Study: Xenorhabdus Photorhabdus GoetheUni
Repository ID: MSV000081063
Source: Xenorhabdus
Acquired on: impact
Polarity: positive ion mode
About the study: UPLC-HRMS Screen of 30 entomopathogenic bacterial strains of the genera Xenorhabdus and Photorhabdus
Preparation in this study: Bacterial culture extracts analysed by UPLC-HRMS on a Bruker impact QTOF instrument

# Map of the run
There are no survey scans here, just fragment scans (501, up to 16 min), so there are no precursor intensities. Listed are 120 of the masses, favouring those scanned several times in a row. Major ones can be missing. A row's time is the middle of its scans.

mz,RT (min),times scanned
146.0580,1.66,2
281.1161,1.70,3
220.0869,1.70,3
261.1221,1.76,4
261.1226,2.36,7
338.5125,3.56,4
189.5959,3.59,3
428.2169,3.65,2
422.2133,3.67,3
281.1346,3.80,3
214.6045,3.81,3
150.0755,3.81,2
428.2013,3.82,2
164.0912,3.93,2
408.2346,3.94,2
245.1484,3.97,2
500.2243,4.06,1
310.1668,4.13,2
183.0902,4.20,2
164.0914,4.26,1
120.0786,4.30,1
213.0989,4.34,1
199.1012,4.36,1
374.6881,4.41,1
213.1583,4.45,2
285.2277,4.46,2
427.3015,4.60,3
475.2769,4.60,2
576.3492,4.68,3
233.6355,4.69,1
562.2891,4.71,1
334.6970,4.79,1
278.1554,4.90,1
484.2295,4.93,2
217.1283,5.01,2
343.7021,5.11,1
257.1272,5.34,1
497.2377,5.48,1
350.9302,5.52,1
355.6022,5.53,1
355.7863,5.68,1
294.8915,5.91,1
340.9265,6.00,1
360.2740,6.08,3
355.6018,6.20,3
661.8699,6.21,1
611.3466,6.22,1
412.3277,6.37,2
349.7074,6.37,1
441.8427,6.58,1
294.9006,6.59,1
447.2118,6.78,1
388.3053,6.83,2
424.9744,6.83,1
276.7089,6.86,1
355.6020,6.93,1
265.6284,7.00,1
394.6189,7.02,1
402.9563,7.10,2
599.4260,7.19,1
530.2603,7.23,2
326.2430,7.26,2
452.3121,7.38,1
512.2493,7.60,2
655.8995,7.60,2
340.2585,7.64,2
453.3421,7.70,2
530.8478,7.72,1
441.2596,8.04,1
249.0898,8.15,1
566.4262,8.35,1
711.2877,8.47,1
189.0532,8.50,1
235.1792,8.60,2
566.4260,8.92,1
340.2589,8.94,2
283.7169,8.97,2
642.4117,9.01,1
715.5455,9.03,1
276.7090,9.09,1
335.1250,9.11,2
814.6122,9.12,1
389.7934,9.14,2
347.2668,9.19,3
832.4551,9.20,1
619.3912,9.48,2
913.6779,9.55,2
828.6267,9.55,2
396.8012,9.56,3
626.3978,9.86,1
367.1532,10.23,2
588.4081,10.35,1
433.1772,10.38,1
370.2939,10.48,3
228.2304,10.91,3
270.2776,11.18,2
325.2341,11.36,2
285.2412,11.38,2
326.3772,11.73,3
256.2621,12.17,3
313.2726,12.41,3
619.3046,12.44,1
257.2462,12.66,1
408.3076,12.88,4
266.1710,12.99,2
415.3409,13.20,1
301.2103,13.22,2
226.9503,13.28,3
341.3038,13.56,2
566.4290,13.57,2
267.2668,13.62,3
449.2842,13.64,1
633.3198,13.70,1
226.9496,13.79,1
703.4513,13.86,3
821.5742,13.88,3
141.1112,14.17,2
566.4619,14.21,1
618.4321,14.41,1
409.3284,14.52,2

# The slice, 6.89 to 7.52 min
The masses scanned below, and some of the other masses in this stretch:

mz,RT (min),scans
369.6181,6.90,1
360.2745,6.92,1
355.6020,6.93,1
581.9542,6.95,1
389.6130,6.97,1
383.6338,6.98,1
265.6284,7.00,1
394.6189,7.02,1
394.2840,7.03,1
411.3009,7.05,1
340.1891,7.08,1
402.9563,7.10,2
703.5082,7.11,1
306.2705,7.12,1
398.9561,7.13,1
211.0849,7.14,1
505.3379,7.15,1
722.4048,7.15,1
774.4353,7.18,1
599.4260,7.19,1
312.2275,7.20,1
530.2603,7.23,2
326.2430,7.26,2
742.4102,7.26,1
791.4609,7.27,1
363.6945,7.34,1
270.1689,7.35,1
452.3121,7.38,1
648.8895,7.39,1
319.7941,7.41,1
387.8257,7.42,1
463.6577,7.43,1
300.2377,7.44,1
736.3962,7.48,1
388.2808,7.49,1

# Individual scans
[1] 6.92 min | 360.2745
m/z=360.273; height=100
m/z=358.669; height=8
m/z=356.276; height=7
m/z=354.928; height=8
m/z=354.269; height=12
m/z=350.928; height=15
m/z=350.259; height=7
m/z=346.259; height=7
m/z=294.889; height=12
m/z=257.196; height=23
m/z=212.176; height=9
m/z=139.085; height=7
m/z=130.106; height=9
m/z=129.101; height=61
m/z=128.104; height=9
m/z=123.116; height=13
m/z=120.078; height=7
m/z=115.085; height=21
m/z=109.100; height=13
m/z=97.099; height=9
Fragments with one fitting formula: 123.116 C9H15+, 115.085 C5H11N2O+, 97.099 C7H13+. Tentative formulas, best first: C20H34N5O+ 0.19. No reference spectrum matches.

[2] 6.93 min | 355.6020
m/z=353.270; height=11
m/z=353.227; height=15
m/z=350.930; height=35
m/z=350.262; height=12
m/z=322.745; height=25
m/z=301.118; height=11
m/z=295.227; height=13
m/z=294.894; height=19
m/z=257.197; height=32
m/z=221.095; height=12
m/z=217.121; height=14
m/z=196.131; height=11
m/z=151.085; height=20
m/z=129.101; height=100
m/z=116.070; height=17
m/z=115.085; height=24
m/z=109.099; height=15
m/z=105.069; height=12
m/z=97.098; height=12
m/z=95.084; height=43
Fragments with one fitting formula: 116.070 C5H10NO2+, 115.085 C5H11N2O+. No confident formula. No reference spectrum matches.

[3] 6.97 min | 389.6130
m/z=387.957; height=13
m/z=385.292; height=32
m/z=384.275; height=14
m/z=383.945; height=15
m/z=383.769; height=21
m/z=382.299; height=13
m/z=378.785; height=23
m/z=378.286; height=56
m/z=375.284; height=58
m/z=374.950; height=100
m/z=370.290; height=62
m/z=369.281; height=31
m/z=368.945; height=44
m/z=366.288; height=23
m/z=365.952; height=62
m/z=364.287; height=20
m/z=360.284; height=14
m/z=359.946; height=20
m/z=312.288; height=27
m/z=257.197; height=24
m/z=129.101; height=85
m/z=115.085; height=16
Fragments with one fitting formula: 115.085 C5H11N2O+. No confident formula. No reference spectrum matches.

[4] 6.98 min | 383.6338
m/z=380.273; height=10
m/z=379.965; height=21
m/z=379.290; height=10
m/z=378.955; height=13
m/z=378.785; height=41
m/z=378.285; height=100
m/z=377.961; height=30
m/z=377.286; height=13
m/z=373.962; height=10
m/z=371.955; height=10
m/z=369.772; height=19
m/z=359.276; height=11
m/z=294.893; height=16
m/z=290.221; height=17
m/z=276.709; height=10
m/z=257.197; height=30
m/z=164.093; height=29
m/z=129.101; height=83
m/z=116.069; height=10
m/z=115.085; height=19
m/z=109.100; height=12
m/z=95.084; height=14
Fragments with one fitting formula: 116.069 C5H10NO2+, 115.085 C5H11N2O+. No confident formula. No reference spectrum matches.

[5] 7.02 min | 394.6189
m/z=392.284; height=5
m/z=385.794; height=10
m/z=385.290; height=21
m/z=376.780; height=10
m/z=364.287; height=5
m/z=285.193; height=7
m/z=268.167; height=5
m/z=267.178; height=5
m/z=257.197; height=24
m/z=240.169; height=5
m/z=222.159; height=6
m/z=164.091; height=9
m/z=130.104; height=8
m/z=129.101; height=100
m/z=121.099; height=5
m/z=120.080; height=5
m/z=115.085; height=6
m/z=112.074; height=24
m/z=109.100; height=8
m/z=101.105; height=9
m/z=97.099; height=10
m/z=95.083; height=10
Fragments with one fitting formula: 115.085 C5H11N2O+, 101.105 C5H13N2+, 97.099 C7H13+. No confident formula. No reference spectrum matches.

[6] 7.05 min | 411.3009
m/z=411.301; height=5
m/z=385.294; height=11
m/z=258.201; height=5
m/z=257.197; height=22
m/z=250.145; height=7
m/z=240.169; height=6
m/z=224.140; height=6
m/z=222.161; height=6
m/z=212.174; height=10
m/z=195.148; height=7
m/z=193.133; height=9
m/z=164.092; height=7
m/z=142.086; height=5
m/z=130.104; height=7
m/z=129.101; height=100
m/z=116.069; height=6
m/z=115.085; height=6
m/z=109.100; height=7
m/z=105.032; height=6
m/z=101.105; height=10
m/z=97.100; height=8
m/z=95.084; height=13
Fragments with one fitting formula: 142.086 C7H12NO2+, 116.069 C5H10NO2+, 115.085 C5H11N2O+, 101.105 C5H13N2+, 97.100 C7H13+. Tentative formulas, best first: C26H39N2O2+ 0.14. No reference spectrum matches.

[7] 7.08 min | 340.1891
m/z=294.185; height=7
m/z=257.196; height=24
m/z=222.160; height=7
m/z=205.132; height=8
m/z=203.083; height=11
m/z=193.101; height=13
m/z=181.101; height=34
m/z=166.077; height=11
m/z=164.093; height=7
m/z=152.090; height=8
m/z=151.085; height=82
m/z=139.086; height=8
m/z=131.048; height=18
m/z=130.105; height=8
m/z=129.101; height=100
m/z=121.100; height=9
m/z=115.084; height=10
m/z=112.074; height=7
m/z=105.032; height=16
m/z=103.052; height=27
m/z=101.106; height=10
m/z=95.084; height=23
Best ion formula, uncertain: C21H26NO3+. Much of the strong signal is not assigned to this ion.

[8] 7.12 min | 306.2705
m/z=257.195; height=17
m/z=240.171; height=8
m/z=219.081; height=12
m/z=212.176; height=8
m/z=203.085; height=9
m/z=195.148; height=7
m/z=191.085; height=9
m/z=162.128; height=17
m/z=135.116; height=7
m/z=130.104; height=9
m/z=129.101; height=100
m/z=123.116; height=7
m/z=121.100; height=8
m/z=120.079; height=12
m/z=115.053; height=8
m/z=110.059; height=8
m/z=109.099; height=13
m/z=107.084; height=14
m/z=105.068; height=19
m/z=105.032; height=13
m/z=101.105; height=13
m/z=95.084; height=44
Fragments with one fitting formula: 101.105 C5H13N2+. No confident formula. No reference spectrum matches.

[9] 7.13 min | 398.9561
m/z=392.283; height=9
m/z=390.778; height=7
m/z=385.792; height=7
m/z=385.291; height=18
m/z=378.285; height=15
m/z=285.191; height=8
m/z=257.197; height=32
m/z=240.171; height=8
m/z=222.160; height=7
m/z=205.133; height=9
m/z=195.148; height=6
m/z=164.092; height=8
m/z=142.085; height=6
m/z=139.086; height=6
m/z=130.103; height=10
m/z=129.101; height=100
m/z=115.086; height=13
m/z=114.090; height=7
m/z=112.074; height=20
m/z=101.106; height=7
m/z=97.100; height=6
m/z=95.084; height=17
Fragments with one fitting formula: 115.086 C5H11N2O+, 101.106 C5H13N2+, 97.100 C7H13+. No confident formula. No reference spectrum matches.

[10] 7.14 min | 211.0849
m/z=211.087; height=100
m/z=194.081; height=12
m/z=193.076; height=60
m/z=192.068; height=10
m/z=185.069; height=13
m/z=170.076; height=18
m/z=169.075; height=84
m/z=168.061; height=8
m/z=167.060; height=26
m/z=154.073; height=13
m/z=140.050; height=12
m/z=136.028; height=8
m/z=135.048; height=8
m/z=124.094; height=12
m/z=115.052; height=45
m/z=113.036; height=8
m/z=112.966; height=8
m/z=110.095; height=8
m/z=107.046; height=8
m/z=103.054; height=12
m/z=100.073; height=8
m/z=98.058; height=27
Likely formula C13H10N2O ([M+H]+, ion C13H11N2O+). Estimated probability 0.82.
Ranked candidates for C13H10N2O [M+H]+: 1-acetyl beta carboline, CC(=O)c1nccc2c1[nH]c1ccccc12 0.35; not listed 0.65
Peaks: 103.054 C8H7+ loss of C5H4N2O; 113.036 C9H5+ loss of C4H6N2O; 115.052 C9H7+ loss of C4H4N2O; 167.060 C11H7N2+ loss of C2H4O; 169.075 C11H9N2+ loss of C2H2O; 185.069 C11H9N2O+ loss of C2H2; 193.076 C13H9N2+ loss of H2O; 211.087 C13H11N2O+ precursor

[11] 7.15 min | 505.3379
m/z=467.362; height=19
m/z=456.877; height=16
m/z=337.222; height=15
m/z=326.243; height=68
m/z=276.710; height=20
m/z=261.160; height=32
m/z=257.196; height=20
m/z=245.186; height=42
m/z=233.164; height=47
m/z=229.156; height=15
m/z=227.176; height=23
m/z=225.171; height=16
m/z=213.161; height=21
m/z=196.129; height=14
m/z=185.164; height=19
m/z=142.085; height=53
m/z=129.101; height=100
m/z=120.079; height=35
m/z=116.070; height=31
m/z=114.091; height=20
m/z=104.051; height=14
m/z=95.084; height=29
Likely formula C27H44N4O5 ([M+H]+, ion C27H45N4O5+). This scan alone may not settle the call. Estimated probability 0.90.
Peaks: 95.084 C7H11+; 114.091 C6H12NO+; 116.070 C5H10NO2+; 120.079 C8H10N+; 142.085 C7H12NO2+; 185.164 C10H21N2O+; 213.161 C16H21+; 229.156 C16H21O+; 233.164 C14H21N2O+; 257.196 C12H25N4O2+; 337.222 C17H29N4O3+ loss of C10H16O2

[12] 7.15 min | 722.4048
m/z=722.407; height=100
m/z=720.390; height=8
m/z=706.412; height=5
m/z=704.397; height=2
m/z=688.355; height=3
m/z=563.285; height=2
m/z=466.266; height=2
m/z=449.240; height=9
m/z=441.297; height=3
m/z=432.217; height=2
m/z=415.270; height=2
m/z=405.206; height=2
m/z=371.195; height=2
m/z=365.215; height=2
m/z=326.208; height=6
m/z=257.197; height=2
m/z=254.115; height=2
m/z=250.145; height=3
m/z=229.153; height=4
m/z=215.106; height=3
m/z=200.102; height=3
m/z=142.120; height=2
No confident formula. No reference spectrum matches.

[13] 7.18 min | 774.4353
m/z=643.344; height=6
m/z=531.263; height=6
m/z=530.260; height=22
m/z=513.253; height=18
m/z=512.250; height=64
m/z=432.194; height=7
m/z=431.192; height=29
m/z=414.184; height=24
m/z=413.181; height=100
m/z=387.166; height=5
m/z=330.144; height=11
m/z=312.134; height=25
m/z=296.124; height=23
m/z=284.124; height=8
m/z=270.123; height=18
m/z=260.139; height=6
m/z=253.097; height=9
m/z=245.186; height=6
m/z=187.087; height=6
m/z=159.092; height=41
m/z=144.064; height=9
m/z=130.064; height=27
Likely formula C38H59N7O10 ([M+H]+, ion C38H60N7O10+). Estimated probability 0.80.
Peaks: 130.064 C9H8N+; 144.064 C6H10NO3+; 159.092 C10H11N2+; 187.087 C11H11N2O+

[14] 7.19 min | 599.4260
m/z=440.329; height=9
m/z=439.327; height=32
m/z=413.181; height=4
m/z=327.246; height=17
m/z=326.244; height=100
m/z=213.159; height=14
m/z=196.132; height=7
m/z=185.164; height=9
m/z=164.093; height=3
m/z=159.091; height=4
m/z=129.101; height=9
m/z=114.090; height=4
Tentatively Rhabdopeptide I, CNC(C(=O)NC(C(=O)N(C)C(C(=O)N(C)C(C(=O)NCCc1c[nH]c2ccccc12)C(C)C)C(C)C)C(C)C)C(C)C or a related isomer (C33H54N6O4, [M+H]+). Estimated probability 0.52. Likely class: Carboxylic acids and derivatives.
Peaks: 114.090 C6H12NO+; 185.164 C10H21N2O+; 196.132 C11H18NO2+; 213.159 C11H21N2O2+

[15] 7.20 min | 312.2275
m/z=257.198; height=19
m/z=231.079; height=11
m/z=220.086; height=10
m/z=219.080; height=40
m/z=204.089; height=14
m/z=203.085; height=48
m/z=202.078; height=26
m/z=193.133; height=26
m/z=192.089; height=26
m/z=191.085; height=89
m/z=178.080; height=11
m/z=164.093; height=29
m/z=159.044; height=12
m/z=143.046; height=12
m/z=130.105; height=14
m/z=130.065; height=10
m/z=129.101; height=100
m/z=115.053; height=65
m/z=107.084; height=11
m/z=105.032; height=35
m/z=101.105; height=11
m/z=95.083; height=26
Fragments with one fitting formula: 101.105 C5H13N2+. No confident formula. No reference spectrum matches.

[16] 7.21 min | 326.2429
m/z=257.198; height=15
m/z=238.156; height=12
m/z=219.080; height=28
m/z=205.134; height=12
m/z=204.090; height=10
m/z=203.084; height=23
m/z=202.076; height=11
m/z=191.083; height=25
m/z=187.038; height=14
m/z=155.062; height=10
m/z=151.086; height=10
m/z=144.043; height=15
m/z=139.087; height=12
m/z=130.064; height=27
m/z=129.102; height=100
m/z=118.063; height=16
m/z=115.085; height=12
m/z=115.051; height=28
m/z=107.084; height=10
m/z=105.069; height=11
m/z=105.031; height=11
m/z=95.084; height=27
Fragments with one fitting formula: 139.087 C7H11N2O+, 115.085 C5H11N2O+. Tentative formulas, best first: C17H32N3O3+ 0.17. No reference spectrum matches.

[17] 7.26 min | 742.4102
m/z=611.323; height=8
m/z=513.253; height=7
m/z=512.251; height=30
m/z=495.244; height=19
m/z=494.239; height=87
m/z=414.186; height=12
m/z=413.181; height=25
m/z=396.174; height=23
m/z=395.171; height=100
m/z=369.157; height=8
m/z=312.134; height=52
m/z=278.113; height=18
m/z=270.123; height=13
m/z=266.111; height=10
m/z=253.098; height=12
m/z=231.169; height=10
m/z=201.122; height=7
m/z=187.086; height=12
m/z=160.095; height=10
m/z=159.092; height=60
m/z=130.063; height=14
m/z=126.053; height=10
No confident formula. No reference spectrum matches.

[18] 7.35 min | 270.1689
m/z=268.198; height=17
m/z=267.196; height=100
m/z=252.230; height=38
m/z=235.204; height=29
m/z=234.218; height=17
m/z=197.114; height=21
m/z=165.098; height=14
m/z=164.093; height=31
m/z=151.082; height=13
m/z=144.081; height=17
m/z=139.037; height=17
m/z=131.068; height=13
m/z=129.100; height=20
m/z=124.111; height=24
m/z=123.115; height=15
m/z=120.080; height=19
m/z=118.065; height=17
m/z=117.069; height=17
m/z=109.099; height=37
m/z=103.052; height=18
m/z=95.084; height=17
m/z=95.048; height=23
Best ion formula, uncertain: C14H24NO4+. Another ion of the same compound would help confirm this. Estimated probability 0.55.
Peaks: 95.048 C6H7O+ loss of C8H17NO3; 95.084 C7H11+ loss of C7H13NO4; 103.052 C8H7+; 109.099 C8H13+ loss of C6H11NO4; 117.069 C9H9+; 118.065 C8H8N+; 120.080 C8H10N+ loss of C6H14O4; 123.115 C9H15+ loss of C5H9NO4; 124.111 C8H14N+ loss of C6H10O4; 131.068 C6H11O3+ loss of C8H13NO; 139.037 C7H7O3+ loss of C7H17NO; 144.081 C10H10N+; 197.114 C11H17O3+ loss of C3H7NO

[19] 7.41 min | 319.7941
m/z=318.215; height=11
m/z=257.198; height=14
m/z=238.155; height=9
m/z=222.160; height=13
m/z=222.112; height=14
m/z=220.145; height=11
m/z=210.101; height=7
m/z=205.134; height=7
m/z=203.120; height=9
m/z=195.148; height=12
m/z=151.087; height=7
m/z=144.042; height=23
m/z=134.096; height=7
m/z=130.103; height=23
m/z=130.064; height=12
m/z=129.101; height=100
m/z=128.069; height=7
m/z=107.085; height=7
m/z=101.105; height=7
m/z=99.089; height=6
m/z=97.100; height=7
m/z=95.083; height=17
Fragments with one fitting formula: 107.085 C8H11+, 101.105 C5H13N2+, 99.089 C5H11N2+, 97.100 C7H13+. No confident formula. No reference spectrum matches.

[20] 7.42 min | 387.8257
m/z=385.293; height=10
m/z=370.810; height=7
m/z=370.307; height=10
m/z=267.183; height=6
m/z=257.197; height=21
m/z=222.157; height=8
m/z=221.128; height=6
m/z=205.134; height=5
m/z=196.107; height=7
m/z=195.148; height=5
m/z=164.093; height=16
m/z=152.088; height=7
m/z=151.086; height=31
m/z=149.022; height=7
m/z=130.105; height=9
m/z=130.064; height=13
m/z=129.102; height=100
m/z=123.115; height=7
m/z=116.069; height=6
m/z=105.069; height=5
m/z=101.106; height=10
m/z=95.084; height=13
Fragments with one fitting formula: 116.069 C5H10NO2+, 101.106 C5H13N2+. No confident formula. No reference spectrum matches.

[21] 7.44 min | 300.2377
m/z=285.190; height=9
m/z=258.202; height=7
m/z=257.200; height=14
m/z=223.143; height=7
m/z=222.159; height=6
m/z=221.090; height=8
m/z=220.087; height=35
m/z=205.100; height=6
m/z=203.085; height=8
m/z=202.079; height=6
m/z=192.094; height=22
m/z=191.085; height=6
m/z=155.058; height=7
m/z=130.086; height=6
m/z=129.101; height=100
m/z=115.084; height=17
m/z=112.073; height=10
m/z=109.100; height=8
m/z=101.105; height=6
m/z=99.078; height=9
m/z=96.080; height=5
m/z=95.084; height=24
Fragments with one fitting formula: 115.084 C5H11N2O+, 101.105 C5H13N2+. No confident formula. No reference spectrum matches.

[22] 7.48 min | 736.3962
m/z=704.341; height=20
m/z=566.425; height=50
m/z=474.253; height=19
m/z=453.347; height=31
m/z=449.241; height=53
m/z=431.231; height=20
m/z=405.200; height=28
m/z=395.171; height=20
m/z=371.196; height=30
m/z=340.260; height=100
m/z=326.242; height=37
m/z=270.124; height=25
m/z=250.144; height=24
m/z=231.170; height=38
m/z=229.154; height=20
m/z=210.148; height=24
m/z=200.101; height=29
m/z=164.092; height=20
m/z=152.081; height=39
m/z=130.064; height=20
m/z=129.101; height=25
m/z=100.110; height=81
Fragments with one fitting formula: 100.110 C6H14N+. No confident formula. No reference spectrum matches.

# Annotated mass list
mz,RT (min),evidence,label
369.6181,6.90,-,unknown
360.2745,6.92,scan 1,unknown
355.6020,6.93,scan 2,unknown
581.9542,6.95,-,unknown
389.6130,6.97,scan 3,unknown
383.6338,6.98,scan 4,unknown
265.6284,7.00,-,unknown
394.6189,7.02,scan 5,unknown
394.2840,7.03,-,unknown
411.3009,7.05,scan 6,unknown
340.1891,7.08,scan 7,tentatively C21H26NO3+ (the spectrum may be mixed)
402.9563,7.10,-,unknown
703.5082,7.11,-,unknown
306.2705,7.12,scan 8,unknown
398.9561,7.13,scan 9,unknown
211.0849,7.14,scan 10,probably C13H10N2O [M+H]+
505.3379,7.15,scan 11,probably C27H44N4O5 [M+H]+
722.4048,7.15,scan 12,unknown
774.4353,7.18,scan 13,probably C38H59N7O10 [M+H]+
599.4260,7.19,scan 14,"tentatively Rhabdopeptide I or an isomer, C33H54N6O4 [M+H]+"
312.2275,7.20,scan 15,unknown
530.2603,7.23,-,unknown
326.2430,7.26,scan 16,unknown
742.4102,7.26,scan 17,unknown
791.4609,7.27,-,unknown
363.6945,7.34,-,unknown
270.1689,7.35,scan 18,tentatively C14H24NO4+
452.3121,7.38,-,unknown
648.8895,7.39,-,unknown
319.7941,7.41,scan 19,unknown
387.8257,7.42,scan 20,unknown
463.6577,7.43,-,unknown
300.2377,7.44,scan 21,unknown
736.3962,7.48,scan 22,unknown
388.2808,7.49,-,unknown